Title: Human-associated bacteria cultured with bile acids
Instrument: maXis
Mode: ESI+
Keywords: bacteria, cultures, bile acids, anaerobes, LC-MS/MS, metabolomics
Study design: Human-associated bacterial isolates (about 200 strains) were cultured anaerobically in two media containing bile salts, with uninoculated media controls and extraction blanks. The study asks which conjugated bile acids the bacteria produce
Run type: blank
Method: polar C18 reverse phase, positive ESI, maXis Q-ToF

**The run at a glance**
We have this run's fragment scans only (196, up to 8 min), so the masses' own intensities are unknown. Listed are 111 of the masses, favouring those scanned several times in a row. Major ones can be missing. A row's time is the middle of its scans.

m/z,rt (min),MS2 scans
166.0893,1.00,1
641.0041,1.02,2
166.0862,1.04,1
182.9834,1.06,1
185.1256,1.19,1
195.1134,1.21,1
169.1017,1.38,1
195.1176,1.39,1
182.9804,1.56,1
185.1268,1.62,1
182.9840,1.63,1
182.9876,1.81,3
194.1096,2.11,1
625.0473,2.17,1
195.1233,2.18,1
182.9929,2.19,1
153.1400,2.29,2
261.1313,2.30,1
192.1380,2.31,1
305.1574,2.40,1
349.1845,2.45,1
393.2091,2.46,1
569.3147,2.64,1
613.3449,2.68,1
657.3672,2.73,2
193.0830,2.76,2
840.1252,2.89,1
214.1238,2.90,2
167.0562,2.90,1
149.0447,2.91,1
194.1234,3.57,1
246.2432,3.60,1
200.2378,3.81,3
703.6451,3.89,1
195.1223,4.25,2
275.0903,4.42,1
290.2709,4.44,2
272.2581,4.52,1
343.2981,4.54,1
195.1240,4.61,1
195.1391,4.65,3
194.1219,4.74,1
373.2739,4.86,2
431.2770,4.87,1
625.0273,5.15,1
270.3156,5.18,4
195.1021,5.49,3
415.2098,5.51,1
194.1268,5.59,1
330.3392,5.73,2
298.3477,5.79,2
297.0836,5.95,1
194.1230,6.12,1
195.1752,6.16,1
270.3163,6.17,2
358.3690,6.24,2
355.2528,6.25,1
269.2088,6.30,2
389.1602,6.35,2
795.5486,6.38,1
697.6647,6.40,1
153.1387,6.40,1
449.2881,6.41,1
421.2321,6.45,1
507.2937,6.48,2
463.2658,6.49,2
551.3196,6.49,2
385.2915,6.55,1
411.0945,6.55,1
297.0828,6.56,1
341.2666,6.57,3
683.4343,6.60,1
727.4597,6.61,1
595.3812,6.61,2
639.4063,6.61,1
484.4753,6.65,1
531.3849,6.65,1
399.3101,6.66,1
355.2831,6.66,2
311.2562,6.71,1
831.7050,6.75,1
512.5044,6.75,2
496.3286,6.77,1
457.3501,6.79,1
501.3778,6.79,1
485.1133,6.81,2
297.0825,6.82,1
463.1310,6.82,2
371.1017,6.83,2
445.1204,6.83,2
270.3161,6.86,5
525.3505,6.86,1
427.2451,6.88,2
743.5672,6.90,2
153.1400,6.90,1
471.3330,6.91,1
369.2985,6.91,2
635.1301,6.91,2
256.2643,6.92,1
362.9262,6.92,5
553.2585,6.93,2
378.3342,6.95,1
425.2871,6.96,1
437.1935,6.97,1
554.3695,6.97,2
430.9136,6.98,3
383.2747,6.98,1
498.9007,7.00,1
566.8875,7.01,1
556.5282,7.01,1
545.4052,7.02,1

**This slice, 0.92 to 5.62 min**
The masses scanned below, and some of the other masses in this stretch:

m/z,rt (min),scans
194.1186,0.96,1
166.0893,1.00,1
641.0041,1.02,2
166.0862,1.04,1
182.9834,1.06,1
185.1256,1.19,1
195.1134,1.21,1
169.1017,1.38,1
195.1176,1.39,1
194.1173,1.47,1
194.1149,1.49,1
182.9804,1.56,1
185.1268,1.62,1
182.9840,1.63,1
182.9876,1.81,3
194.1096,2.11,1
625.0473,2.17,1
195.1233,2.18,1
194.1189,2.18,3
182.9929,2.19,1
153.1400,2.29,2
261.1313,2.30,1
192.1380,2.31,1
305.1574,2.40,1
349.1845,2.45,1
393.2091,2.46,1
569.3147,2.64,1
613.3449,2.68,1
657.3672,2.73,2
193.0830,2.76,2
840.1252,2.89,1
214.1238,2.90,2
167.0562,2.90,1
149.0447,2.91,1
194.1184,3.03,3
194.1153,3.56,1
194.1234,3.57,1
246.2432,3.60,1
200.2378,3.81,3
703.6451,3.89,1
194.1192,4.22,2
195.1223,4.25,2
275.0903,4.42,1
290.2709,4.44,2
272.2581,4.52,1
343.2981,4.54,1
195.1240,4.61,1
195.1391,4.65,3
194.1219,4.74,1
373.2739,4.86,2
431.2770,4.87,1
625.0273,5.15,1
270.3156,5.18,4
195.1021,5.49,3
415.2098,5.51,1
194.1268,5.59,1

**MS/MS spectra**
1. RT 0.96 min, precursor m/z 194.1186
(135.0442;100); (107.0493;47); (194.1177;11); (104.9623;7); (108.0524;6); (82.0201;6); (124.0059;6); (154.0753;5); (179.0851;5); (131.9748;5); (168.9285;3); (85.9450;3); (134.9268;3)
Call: Ion formula C11H16NO2+; adduct and structure open. A better scan would help confirm this.
Annotated peaks: 107.0493 C7H7O+ loss of C4H9NO; 135.0442 C8H7O2+ loss of C3H9N; 194.1177 C11H16NO2+ (precursor)
Structure candidates, most likely first: (4-carboxyphenyl)methyl-trimethylazanium, C[N+](C)(C)Cc1ccc(C(=O)O)cc1 as [M]+ 13%; 2-phenyl-2-(trimethylazaniumyl)acetate, C[N+](C)(C)C(C(=O)[O-])c1ccccc1 as [M+H]+ 3%; C[N+](C)(C)CC(=O)c1ccc(O)cc1 as [M]+ (in silico) 3%; other 81%

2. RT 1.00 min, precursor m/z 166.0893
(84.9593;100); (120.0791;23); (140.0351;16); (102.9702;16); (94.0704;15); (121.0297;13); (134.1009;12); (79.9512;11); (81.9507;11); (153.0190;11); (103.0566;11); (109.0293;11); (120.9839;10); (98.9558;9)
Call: Formula: undetermined. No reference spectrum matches.

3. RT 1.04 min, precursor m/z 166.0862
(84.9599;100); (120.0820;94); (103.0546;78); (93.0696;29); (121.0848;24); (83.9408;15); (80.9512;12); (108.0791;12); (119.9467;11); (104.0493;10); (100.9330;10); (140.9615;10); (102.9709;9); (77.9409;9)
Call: Ion formula C9H12NO2+; adduct and structure open. A better scan would help confirm this.

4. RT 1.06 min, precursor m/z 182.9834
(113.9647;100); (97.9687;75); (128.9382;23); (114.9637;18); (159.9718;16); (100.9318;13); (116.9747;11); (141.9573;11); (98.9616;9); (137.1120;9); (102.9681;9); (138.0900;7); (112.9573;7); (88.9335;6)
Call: Reads as inorganic or metal-containing ion.

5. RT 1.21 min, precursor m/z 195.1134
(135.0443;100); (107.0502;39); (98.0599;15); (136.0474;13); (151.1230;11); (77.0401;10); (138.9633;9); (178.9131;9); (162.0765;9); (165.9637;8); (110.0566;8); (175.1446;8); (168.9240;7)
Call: Ion formula C10H15N2O2+; adduct and structure open. A better scan would help confirm this.
Annotated peaks: 98.0599 C5H8NO+ loss of C5H7NO; 135.0443 C8H7O2+ loss of C2H8N2; 151.1230 C9H15N2+ loss of CO2
Structure candidates for C10H14N2O2 [M+H]+, most likely first: 4-[(2-aminoethylamino)methyl]benzoic acid, NCCNCc1ccc(C(=O)O)cc1 9%; 2-aminoethyl 4-(aminomethyl)benzoate, NCCOC(=O)c1ccc(CN)cc1 4%; other 87%

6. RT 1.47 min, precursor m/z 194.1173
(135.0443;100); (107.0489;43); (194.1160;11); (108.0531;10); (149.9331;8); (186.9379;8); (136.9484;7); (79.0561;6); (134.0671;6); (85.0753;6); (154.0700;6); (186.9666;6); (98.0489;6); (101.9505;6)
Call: Ion formula C11H16NO2+; adduct and structure open. A better scan would help confirm this.
Annotated peaks: 107.0489 C7H7O+ loss of C4H9NO; 135.0443 C8H7O2+ loss of C3H9N; 194.1160 C11H16NO2+ (precursor)

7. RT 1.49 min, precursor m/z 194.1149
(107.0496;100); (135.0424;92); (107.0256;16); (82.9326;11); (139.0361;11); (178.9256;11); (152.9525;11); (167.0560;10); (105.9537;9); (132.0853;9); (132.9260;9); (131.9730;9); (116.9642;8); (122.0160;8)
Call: Precursor loses C3H9N to 135.0424. Formula: undetermined. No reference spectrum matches.

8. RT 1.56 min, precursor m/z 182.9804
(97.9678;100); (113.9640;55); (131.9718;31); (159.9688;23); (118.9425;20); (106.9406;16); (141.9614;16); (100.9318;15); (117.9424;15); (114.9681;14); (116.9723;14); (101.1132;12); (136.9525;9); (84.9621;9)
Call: Reads as inorganic or metal-containing ion.

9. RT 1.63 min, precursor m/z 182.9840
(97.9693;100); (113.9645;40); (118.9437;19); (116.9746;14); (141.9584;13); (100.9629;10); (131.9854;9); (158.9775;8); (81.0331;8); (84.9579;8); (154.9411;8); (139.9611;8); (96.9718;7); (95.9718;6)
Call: Reads as inorganic or metal-containing ion.

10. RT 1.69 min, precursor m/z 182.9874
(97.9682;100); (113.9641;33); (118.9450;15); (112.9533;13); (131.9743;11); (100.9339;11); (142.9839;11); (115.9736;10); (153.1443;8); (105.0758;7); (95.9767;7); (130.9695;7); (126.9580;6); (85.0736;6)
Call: Reads as inorganic or metal-containing ion.

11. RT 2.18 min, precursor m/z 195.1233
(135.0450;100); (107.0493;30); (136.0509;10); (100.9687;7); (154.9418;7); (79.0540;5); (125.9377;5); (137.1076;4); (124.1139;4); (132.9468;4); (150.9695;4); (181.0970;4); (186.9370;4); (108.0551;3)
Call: Formula: undetermined. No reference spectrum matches.

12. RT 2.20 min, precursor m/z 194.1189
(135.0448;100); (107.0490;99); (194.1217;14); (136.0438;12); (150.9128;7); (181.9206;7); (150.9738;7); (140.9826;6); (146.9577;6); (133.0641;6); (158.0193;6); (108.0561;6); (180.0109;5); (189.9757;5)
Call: Ion formula C11H16NO2+; adduct and structure open. A better scan would help confirm this.
Annotated peaks: 107.0490 C7H7O+ loss of C4H9NO; 133.0641 C9H9O+ loss of C2H7NO; 135.0448 C8H7O2+ loss of C3H9N

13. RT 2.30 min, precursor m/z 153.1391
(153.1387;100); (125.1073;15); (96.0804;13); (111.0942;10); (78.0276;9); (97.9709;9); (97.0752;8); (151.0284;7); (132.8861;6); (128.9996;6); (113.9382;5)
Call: Ion formula C9H17N2+; adduct and structure open.

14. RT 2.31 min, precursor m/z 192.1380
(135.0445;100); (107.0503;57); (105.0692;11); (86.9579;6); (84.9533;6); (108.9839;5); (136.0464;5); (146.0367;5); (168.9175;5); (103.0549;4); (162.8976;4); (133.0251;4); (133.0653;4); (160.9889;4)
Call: Ion formula C12H18NO+; adduct and structure open. A better scan would help confirm this. Much of the strong signal is not assigned to this ion.

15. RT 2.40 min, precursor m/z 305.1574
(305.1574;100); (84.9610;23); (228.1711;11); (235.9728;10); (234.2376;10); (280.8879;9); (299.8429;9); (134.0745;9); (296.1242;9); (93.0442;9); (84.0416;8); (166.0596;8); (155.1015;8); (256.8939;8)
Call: By mass alone: 93.0442 C5H5N2+. Formula: undetermined. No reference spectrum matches.

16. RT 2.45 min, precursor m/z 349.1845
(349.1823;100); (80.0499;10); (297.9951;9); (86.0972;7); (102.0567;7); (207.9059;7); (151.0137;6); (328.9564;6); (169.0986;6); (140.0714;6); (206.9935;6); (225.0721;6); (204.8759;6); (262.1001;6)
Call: Ion formula probably C18H23F2N4O+. A better scan would help confirm this.

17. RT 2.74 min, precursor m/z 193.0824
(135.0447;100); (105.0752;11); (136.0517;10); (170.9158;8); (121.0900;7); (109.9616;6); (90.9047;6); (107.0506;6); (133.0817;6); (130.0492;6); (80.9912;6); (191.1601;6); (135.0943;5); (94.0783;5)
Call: By mass alone: 130.0492 C5H8NO3+. Formula: undetermined. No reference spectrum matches.

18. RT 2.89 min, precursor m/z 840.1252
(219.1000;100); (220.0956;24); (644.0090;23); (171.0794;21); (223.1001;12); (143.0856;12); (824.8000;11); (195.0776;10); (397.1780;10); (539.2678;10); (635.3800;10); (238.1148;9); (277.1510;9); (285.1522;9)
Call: By mass alone: 143.0856 C11H11+. Formula: undetermined. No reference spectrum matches.

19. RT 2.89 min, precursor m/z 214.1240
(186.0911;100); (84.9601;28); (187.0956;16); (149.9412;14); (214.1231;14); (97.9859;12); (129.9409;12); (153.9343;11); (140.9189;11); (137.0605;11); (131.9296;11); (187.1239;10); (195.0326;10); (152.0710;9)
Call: Ion formula C14H16NO+; adduct and structure open. A better scan would help confirm this. Much of the strong signal is not assigned to this ion.

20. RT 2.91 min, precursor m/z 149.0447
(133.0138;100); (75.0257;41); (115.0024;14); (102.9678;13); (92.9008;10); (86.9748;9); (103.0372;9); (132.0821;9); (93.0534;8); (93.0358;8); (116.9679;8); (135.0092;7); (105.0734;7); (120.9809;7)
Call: Ion formula C5H9O5+; adduct and structure open. A better scan would help confirm this.
Annotated peaks: 115.0024 C4H3O4+; 133.0138 C4H5O5+ loss of CH4

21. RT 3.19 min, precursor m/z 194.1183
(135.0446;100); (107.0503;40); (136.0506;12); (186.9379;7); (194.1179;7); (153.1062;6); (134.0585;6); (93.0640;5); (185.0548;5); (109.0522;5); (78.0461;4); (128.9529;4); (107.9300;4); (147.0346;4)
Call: Ion formula C11H16NO2+; adduct and structure open. A better scan would help confirm this.
Annotated peaks: 135.0446 C8H7O2+ loss of C3H9N; 194.1179 C11H16NO2+ (precursor)
Structure candidates for C11H16NO2 [M]+, most likely first: (4-carboxyphenyl)methyl-trimethylazanium, C[N+](C)(C)Cc1ccc(C(=O)O)cc1 24%; other 76%

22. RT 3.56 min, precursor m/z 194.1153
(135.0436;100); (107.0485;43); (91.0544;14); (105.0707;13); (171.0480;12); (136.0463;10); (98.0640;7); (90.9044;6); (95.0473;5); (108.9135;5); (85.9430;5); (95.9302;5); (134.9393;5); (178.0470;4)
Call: Formula: undetermined. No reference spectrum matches.

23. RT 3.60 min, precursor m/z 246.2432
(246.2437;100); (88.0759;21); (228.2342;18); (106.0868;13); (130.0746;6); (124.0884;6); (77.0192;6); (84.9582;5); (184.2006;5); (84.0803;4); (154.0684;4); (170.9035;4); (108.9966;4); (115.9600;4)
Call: Ion C14H32NO2+, likely [M+H]+ of C14H31NO2; structure open.

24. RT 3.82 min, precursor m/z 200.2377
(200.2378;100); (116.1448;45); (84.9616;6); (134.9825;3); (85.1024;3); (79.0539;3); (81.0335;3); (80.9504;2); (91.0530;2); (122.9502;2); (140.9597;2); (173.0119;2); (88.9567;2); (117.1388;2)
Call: Ion formula C13H30N+; adduct and structure open. A better scan would help confirm this.

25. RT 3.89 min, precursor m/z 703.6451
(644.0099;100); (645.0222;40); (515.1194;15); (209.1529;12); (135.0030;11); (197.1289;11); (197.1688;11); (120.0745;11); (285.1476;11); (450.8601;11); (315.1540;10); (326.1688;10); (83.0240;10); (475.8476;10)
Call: By mass alone: 83.0240 C3H3N2O+. Formula: undetermined. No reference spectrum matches.

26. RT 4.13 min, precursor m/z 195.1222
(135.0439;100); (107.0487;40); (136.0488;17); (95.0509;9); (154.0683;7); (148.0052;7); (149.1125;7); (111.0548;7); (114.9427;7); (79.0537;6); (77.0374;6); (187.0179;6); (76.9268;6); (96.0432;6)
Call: Ion formula C11H16NO2+; adduct and structure open. The selected precursor is its M+1 isotope peak.

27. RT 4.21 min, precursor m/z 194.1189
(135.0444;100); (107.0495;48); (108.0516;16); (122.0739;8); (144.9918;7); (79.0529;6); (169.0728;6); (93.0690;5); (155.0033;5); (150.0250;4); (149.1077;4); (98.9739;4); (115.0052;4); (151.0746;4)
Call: Ion formula probably C11H16NO2+. A better scan would help confirm this.
Annotated peaks: 93.0690 C7H9+; 107.0495 C7H7O+ loss of C4H9NO; 135.0444 C8H7O2+ loss of C3H9N

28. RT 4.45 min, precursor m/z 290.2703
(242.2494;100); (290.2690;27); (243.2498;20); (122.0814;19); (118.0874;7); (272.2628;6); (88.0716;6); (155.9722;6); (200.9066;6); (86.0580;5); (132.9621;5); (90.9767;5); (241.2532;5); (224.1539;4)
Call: Ion formula C16H36NO3+; adduct and structure open. A better scan would help confirm this.

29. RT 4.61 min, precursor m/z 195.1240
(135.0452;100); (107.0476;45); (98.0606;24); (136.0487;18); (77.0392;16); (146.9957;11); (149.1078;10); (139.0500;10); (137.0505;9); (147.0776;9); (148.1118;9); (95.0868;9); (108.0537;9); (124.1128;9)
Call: By mass alone: 148.1118 C10H14N+, 124.1128 C8H14N+, 98.0606 C5H8NO+. Formula: undetermined. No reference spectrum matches.

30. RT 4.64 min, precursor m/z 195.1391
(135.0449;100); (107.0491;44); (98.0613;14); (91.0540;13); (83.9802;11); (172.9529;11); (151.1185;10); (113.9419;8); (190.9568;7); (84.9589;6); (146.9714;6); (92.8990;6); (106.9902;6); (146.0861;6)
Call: Ion formula probably C12H19O2+. A better scan would help confirm this. Much of the strong signal is not assigned to this ion.

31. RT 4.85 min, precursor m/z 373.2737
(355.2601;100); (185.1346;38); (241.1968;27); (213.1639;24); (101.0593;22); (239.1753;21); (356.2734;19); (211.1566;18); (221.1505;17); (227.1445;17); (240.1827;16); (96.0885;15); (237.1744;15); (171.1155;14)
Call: Ion formula probably C24H37O3+. Much of the strong signal is not assigned to this ion.

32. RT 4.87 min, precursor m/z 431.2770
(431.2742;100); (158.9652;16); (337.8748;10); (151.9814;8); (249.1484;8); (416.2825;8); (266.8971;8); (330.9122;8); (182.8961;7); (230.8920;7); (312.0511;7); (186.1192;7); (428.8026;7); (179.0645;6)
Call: Ion formula C24H40NaO5+; adduct and structure open. A better scan would help confirm this.

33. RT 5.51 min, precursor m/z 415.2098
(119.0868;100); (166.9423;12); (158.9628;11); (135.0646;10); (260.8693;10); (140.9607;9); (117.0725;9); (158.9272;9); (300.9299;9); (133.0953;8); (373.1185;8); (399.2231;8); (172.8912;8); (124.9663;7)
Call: Ion formula C24H31O6+; adduct and structure open. A better scan would help confirm this.

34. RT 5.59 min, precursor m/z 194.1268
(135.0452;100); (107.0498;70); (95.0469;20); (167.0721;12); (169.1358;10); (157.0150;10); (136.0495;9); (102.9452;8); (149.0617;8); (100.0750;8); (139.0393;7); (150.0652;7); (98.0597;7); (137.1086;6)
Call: Formula: undetermined. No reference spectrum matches.

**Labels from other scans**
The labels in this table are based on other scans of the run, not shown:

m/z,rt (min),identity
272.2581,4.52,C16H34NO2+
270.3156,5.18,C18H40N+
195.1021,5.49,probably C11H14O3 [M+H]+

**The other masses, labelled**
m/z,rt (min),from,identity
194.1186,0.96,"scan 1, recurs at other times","probably C11H16NO2+ (perhaps background, or a peak's tail)"
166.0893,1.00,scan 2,no label
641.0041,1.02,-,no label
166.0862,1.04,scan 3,probably C9H12NO2+
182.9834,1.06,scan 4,probably an inorganic or metal-containing ion
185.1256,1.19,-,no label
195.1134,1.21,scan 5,probably C10H15N2O2+
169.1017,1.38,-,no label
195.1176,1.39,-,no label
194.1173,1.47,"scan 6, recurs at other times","probably C11H16NO2+ (perhaps background, or a peak's tail)"
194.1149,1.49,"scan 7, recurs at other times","no label (perhaps background, or a peak's tail)"
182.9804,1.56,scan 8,probably an inorganic or metal-containing ion
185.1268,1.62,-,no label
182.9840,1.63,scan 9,probably an inorganic or metal-containing ion
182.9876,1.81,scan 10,probably an inorganic or metal-containing ion
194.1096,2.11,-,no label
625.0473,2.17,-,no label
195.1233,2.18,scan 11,no label
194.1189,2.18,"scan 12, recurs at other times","probably C11H16NO2+ (perhaps background, or a peak's tail)"
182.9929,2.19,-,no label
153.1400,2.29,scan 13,probably C9H17N2+
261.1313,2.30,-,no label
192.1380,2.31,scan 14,probably C12H18NO+ (the spectrum may be mixed)
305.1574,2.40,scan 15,no label
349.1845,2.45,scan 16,tentatively C18H23F2N4O+
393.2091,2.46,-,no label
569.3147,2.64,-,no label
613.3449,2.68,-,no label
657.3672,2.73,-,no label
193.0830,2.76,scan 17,no label
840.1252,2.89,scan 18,no label
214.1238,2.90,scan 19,probably C14H16NO+ (the spectrum may be mixed)
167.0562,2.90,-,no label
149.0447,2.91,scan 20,probably C5H9O5+
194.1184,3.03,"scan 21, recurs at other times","probably C11H16NO2+ (perhaps background, or a peak's tail)"
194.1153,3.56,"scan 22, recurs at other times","no label (perhaps background, or a peak's tail)"
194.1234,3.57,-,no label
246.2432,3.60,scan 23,probably C14H31NO2 [M+H]+
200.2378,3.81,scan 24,probably C13H30N+
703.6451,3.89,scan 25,no label
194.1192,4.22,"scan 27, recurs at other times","tentatively C11H16NO2+ (perhaps background, or a peak's tail)"
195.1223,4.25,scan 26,perhaps an isotope peak of C11H16NO2+
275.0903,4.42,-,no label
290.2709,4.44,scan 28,probably C16H36NO3+
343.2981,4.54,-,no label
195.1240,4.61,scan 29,no label
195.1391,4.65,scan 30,tentatively C12H19O2+ (the spectrum may be mixed)
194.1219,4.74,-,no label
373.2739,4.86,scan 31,tentatively C24H37O3+ (the spectrum may be mixed)
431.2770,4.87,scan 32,probably C24H40NaO5+
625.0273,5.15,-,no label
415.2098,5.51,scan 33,probably C24H31O6+
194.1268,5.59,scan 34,no label